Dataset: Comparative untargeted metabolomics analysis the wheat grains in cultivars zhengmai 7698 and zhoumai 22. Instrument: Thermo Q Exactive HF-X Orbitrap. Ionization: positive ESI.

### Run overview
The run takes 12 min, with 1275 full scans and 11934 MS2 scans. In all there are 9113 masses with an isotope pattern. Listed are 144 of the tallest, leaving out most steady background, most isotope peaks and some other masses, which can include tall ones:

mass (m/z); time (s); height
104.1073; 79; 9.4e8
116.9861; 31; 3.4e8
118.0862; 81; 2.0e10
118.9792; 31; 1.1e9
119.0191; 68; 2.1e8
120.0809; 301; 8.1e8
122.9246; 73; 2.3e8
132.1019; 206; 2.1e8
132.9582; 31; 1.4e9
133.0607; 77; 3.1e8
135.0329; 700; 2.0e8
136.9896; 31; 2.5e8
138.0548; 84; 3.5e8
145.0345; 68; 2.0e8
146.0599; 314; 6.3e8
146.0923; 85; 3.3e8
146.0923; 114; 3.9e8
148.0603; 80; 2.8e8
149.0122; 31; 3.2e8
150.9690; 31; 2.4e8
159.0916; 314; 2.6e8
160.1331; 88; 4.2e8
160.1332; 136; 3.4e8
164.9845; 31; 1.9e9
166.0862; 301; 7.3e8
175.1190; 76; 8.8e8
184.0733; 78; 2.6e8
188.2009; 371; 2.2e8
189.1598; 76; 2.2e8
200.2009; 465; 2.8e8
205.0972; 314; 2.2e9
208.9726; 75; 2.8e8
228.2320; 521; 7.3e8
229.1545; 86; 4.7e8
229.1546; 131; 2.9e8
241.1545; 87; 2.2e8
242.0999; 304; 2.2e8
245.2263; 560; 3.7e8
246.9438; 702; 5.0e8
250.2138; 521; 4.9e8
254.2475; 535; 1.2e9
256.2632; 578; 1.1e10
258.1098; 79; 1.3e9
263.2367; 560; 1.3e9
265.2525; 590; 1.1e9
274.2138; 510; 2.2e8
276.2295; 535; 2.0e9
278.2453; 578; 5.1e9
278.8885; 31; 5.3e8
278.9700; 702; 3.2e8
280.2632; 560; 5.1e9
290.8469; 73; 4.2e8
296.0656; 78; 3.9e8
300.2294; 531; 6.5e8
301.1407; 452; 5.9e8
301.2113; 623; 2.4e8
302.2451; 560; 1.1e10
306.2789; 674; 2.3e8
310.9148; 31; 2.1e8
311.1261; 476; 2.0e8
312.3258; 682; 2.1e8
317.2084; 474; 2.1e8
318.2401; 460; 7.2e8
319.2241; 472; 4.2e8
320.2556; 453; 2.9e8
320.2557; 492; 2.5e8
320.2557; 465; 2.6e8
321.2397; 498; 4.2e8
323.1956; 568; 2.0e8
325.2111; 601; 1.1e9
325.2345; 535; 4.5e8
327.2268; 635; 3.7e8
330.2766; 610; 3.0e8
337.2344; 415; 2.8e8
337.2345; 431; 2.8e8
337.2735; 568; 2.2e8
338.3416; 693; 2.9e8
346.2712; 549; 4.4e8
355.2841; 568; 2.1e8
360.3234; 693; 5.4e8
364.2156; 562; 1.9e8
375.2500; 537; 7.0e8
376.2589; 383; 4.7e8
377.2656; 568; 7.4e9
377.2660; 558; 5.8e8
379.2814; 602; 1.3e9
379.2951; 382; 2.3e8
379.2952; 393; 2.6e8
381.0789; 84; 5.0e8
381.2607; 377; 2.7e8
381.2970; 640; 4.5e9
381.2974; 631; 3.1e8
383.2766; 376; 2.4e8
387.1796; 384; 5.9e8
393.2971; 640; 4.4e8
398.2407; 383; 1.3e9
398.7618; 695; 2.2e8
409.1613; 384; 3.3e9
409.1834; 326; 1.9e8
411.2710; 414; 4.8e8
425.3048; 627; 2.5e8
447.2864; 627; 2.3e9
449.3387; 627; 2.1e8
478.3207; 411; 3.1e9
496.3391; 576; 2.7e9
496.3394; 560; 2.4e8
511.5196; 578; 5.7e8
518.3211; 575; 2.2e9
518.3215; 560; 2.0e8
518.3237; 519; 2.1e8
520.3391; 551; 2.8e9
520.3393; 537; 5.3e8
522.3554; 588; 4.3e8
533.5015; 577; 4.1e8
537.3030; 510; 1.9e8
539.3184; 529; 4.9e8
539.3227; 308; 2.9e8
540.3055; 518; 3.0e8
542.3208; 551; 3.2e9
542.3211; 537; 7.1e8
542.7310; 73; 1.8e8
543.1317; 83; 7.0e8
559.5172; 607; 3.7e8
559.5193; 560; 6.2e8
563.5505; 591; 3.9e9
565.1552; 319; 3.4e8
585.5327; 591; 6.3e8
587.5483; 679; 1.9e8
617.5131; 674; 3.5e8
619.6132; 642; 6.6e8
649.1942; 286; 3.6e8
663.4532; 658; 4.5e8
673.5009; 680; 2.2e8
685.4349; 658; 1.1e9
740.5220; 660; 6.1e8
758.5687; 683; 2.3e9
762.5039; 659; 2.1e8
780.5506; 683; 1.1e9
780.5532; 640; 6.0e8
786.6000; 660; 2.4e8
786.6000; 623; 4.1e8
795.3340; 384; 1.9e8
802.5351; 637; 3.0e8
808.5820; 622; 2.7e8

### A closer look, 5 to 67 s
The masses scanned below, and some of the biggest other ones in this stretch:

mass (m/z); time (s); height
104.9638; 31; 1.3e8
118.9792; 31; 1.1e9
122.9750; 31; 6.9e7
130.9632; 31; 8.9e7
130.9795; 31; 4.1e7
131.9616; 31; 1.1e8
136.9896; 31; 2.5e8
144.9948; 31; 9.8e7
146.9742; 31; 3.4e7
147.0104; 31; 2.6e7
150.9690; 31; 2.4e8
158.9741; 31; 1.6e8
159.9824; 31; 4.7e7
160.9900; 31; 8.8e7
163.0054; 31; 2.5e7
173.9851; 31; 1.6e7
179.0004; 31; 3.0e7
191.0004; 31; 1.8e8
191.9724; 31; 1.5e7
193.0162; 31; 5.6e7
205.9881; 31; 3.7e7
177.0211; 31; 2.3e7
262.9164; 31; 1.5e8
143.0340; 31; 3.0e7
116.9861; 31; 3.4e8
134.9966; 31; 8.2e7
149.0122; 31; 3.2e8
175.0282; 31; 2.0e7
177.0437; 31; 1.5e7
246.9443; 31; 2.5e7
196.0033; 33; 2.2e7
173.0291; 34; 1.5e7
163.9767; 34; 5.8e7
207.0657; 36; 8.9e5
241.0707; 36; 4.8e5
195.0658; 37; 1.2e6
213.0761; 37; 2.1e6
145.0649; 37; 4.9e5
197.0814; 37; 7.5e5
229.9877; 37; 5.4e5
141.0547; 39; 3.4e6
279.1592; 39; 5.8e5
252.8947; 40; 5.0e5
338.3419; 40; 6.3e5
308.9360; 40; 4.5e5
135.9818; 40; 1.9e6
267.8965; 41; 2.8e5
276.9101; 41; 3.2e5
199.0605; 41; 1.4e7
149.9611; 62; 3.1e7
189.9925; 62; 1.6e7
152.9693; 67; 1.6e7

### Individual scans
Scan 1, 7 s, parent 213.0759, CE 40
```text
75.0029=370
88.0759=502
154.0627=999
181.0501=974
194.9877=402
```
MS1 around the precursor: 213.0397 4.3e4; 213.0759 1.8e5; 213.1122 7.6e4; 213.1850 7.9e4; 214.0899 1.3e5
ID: Ion C10H13O5+, likely [M+H]+ of C10H12O5; structure open. Estimated probability 0.74. The spectrum may be mixed.
Chance of each structure for C10H12O5 [M+H]+: Methyl syringate, COC(=O)c1cc(OC)c(O)c(OC)c1 (41%) | 3,4,5-Trimethoxybenzoic acid, COc1cc(C(=O)O)cc(OC)c1OC (6%) | COC(=O)c1cc(O)c(OC)c(OC)c1 (5%) | something else (48%)
Annotated peaks: m/z 181.0501 C9H9O4+ (CH4O lost) | m/z 154.0627 C8H10O3+•

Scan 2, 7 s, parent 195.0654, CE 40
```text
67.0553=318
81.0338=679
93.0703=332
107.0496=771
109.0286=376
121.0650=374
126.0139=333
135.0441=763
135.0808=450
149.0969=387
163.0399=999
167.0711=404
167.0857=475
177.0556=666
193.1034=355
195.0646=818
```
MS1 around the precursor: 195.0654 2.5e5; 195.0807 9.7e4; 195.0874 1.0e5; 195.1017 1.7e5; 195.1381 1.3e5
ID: Ion formula C10H11O4+; adduct and structure open. Estimated probability 1.00.
Chance of each structure for C10H10O4 [M+H]+: Methyl 2,5-dihydroxycinnamate, COC(=O)C=Cc1cc(O)ccc1O (34%) | something else (66%)
Annotated peaks: m/z 195.0646 precursor | m/z 177.0556 C10H9O3+ (H2O lost) | m/z 167.0711 C9H11O3+ (CO lost) | m/z 163.0399 C9H7O3+ (CH4O lost) | m/z 135.0441 C8H7O2+ (C2H4O2 lost) | m/z 121.0650 C8H9O+ (C2H2O3 lost) | m/z 109.0286 C6H5O2+ (C4H6O2 lost) | m/z 107.0496 C7H7O+ (C3H4O3 lost) | m/z 93.0703 C7H9+ | m/z 81.0338 C5H5O+ | m/z 67.0553 C5H7+

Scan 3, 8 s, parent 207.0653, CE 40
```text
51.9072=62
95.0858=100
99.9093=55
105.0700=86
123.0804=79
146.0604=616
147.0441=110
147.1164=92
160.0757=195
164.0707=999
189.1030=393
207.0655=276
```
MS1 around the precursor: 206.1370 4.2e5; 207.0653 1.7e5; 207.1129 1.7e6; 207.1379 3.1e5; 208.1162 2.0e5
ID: Tentative composition C11H11O4+. This ion alone may not settle the call. The spectrum may be mixed.

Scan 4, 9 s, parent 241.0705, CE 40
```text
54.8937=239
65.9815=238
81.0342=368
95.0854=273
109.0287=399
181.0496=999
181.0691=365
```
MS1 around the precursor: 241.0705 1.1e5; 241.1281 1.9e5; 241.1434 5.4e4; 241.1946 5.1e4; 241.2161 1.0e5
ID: Tentative composition C11H13O6+. Estimated probability 0.78. The spectrum may be mixed.
Annotated peaks: m/z 181.0496 C9H9O4+ (C2H4O2 lost) | m/z 109.0287 C6H5O2+ | m/z 95.0854 C7H11+ | m/z 81.0342 C5H5O+

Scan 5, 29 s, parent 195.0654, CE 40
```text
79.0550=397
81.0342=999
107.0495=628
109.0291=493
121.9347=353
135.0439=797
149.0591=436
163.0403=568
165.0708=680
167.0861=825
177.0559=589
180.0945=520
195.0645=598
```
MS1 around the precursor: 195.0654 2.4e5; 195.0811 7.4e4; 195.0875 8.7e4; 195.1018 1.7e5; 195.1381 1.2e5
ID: Ion formula C10H11O4+; adduct and structure open. Estimated probability 1.00.
Chance of each structure for C10H10O4 [M+H]+: Methyl 2,5-dihydroxycinnamate, COC(=O)C=Cc1cc(O)ccc1O (35%) | something else (65%)
Annotated peaks: m/z 195.0645 precursor | m/z 177.0559 C10H9O3+ (H2O lost) | m/z 163.0403 C9H7O3+ (CH4O lost) | m/z 135.0439 C8H7O2+ (C2H4O2 lost) | m/z 109.0291 C6H5O2+ (C4H6O2 lost) | m/z 107.0495 C7H7O+ (C3H4O3 lost) | m/z 81.0342 C5H5O+ | m/z 79.0550 C6H7+

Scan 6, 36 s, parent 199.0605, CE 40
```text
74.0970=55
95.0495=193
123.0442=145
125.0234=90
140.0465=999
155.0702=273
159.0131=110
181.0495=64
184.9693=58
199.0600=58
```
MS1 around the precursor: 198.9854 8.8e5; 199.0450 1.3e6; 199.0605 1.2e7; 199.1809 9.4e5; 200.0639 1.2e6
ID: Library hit: Syringic acid; C9H10O5; [M+H]+; COc1cc(C(=O)O)cc(OC)c1O.
Annotated peaks: m/z 199.0600 precursor | m/z 181.0495 C9H9O4+ (H2O lost) | m/z 155.0702 C8H11O3+ (CO2 lost) | m/z 140.0465 C7H8O3+• | m/z 125.0234 C6H5O3+ (C3H6O2 lost) | m/z 123.0442 C7H7O2+ (C2H4O3 lost) | m/z 95.0495 C6H7O+

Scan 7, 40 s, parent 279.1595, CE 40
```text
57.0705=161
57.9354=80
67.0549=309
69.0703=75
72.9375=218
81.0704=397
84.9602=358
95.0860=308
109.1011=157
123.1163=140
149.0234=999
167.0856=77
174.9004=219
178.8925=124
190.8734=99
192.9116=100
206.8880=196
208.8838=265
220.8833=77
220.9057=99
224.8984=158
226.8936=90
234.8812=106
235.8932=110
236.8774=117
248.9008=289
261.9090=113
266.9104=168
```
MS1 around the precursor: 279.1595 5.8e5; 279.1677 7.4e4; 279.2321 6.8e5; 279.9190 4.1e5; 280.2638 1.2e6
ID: Ion formula C16H23O4+; adduct and structure open. Estimated probability 0.96.
Annotated peaks: m/z 167.0856 C13H11+ | m/z 149.0234 C8H5O3+ | m/z 123.1163 C9H15+ | m/z 109.1011 C8H13+ | m/z 95.0860 C7H11+ | m/z 81.0704 C6H9+ | m/z 69.0703 C5H9+ | m/z 67.0549 C5H7+ | m/z 57.0705 C4H9+

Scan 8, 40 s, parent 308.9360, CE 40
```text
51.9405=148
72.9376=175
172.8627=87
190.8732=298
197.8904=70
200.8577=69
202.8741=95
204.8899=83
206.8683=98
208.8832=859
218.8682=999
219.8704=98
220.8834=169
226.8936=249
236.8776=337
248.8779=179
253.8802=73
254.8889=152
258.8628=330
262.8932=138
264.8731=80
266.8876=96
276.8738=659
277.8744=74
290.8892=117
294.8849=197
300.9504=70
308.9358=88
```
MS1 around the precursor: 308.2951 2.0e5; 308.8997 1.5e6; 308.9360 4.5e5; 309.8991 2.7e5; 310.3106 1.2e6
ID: Reads as inorganic or metal-containing ion. Estimated probability 0.80. The spectrum may be mixed.

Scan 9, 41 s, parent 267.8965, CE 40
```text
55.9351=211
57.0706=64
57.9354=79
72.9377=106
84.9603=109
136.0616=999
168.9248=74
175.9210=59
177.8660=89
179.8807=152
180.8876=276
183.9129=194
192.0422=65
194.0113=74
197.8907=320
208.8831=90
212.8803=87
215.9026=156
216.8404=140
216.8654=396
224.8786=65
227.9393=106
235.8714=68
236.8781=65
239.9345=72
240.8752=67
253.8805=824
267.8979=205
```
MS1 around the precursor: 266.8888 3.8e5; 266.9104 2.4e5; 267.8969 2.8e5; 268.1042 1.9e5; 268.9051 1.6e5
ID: Reads as inorganic or metal-containing ion. Estimated probability 0.80. The spectrum may be mixed.

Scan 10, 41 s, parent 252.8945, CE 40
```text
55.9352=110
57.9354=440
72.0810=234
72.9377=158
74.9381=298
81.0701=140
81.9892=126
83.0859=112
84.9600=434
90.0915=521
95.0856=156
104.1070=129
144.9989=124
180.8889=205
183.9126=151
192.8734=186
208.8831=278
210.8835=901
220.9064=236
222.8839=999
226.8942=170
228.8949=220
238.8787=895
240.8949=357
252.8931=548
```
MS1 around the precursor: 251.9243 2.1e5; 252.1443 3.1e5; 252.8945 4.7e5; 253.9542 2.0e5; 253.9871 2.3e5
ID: Reads as inorganic or metal-containing ion. Estimated probability 0.80. The spectrum may be mixed.

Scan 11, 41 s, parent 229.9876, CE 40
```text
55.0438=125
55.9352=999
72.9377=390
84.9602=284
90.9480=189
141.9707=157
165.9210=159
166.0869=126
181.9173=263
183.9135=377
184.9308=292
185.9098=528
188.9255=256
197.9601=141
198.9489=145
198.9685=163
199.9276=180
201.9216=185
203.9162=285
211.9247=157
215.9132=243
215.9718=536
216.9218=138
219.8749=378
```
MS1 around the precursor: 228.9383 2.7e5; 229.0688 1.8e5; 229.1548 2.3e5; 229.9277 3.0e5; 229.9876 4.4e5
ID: Reads as inorganic or metal-containing ion. Estimated probability 0.80. The spectrum may be mixed.

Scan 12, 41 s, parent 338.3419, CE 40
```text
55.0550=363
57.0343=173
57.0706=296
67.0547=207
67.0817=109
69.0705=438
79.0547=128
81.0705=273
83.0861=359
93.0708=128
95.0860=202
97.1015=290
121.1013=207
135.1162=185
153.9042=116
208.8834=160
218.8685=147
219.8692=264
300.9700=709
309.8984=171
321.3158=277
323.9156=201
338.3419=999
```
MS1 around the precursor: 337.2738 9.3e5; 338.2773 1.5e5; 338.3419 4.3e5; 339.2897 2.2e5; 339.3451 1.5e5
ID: Ion formula C22H44NO+; adduct and structure open. Estimated probability 0.91.
Annotated peaks: m/z 338.3419 precursor | m/z 321.3158 C22H41O+ (NH3 lost) | m/z 121.1013 C9H13+ | m/z 97.1015 C7H13+ | m/z 95.0860 C7H11+ | m/z 93.0708 C7H9+ | m/z 83.0861 C6H11+ | m/z 81.0705 C6H9+ | m/z 79.0547 C6H7+ | m/z 69.0705 C5H9+ | m/z 67.0547 C5H7+ | m/z 57.0706 C4H9+ | m/z 57.0343 C3H5O+ | m/z 55.0550 C4H7+

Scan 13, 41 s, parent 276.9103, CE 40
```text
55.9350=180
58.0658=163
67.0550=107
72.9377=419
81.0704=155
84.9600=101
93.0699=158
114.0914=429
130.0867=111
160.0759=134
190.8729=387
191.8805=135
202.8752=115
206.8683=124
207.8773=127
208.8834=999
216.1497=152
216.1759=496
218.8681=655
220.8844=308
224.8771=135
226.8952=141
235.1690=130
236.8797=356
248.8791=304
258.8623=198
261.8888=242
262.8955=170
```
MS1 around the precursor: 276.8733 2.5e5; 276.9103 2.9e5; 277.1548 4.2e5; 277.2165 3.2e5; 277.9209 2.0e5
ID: Reads as inorganic or metal-containing ion. Estimated probability 0.80. The spectrum may be mixed.

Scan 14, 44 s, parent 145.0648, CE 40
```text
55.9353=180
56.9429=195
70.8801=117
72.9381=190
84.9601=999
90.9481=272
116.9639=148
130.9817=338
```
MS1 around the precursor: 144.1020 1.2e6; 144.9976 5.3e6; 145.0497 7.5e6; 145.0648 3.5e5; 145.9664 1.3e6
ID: Tentative composition C10H9O+. This ion alone may not settle the call. Much of the strong signal is not assigned to this ion. The spectrum may be mixed.

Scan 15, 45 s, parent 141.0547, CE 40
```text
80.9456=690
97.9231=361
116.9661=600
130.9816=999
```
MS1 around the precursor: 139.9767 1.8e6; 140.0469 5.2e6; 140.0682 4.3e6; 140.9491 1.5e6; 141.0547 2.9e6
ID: Ion formula C7H9O3+; adduct and structure open. Possibly formed in the source. Much of the strong signal is not assigned to this ion. The spectrum may be mixed.

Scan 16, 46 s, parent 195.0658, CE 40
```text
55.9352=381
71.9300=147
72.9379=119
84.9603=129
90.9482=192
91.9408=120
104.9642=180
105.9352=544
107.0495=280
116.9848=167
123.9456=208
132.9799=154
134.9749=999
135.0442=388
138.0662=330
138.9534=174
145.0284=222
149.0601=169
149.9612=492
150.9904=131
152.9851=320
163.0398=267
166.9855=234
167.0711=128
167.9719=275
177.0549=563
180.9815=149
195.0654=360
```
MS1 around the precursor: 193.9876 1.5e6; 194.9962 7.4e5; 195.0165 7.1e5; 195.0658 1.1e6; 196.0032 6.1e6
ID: Precursor loses H2O to 177.0549, C2H4O2 to 135.0442. By mass alone: 167.0711 C9H11O3+, 138.0662 C6H8N3O+, 107.0495 C7H7O+. The spectrum may be mixed.

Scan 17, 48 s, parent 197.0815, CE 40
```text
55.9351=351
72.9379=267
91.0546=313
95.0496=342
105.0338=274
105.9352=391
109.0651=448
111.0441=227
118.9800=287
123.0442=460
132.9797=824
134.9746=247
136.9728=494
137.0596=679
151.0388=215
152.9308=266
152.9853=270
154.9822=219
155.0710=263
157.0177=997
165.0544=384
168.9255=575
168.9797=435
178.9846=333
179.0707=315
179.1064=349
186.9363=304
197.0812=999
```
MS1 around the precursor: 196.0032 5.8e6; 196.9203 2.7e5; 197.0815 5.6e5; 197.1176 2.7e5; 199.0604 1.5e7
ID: Precursor loses H2O to 179.0707, C2H4O2 to 137.0596. By mass alone: 155.0710 C8H11O3+, 123.0442 C7H7O2+, 111.0441 C6H7O2+, 109.0651 C7H9O+, 95.0496 C6H7O+, 91.0546 C7H7+. The spectrum may be mixed.

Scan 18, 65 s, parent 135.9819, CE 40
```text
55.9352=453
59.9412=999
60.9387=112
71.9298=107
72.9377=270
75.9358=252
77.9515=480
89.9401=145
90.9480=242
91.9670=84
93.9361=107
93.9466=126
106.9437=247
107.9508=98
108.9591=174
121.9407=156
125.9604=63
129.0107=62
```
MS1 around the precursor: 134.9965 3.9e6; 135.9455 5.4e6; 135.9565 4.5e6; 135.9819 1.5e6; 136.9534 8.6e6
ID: Reads as inorganic or metal-containing ion. Estimated probability 0.80. The spectrum may be mixed.

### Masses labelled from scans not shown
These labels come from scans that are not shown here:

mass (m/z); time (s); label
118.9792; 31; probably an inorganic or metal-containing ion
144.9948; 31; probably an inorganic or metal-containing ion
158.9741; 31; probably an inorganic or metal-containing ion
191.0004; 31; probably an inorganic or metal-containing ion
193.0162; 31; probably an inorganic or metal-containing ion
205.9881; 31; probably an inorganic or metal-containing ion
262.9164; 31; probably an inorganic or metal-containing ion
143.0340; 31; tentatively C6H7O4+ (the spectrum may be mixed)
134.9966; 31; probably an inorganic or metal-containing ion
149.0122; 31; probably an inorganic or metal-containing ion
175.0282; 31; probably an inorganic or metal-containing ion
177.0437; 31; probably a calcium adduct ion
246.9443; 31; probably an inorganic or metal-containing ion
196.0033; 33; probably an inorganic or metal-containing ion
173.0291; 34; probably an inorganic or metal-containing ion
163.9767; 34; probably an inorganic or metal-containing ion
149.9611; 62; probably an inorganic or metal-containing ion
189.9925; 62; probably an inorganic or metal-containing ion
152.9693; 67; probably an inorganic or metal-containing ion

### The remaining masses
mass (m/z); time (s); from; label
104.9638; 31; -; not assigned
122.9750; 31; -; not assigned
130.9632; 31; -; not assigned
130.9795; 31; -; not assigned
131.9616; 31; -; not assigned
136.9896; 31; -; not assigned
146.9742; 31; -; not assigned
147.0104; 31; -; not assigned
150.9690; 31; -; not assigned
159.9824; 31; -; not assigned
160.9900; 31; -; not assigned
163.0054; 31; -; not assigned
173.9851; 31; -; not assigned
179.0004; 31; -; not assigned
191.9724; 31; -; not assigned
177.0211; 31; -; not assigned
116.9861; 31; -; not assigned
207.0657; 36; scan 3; tentatively C11H11O4+ (the spectrum may be mixed)
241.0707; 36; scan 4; tentatively C11H13O6+ (the spectrum may be mixed)
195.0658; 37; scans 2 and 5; C10H11O4+
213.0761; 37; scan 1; probably C10H12O5 [M+H]+ (the spectrum may be mixed)
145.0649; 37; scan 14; tentatively C10H9O+ (the spectrum may be mixed)
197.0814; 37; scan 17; not assigned
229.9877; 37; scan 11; probably an inorganic or metal-containing ion
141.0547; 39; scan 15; probably C7H9O3+ (the spectrum may be mixed)
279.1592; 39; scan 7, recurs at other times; C16H23O4+ (perhaps background, or a peak's tail)
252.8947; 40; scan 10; probably an inorganic or metal-containing ion
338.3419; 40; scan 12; C22H44NO+
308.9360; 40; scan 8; probably an inorganic or metal-containing ion
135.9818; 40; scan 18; probably an inorganic or metal-containing ion
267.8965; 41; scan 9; probably an inorganic or metal-containing ion
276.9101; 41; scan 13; probably an inorganic or metal-containing ion
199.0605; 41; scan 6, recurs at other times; putatively Syringic acid, C9H10O5 [M+H]+ (perhaps background, or a peak's tail)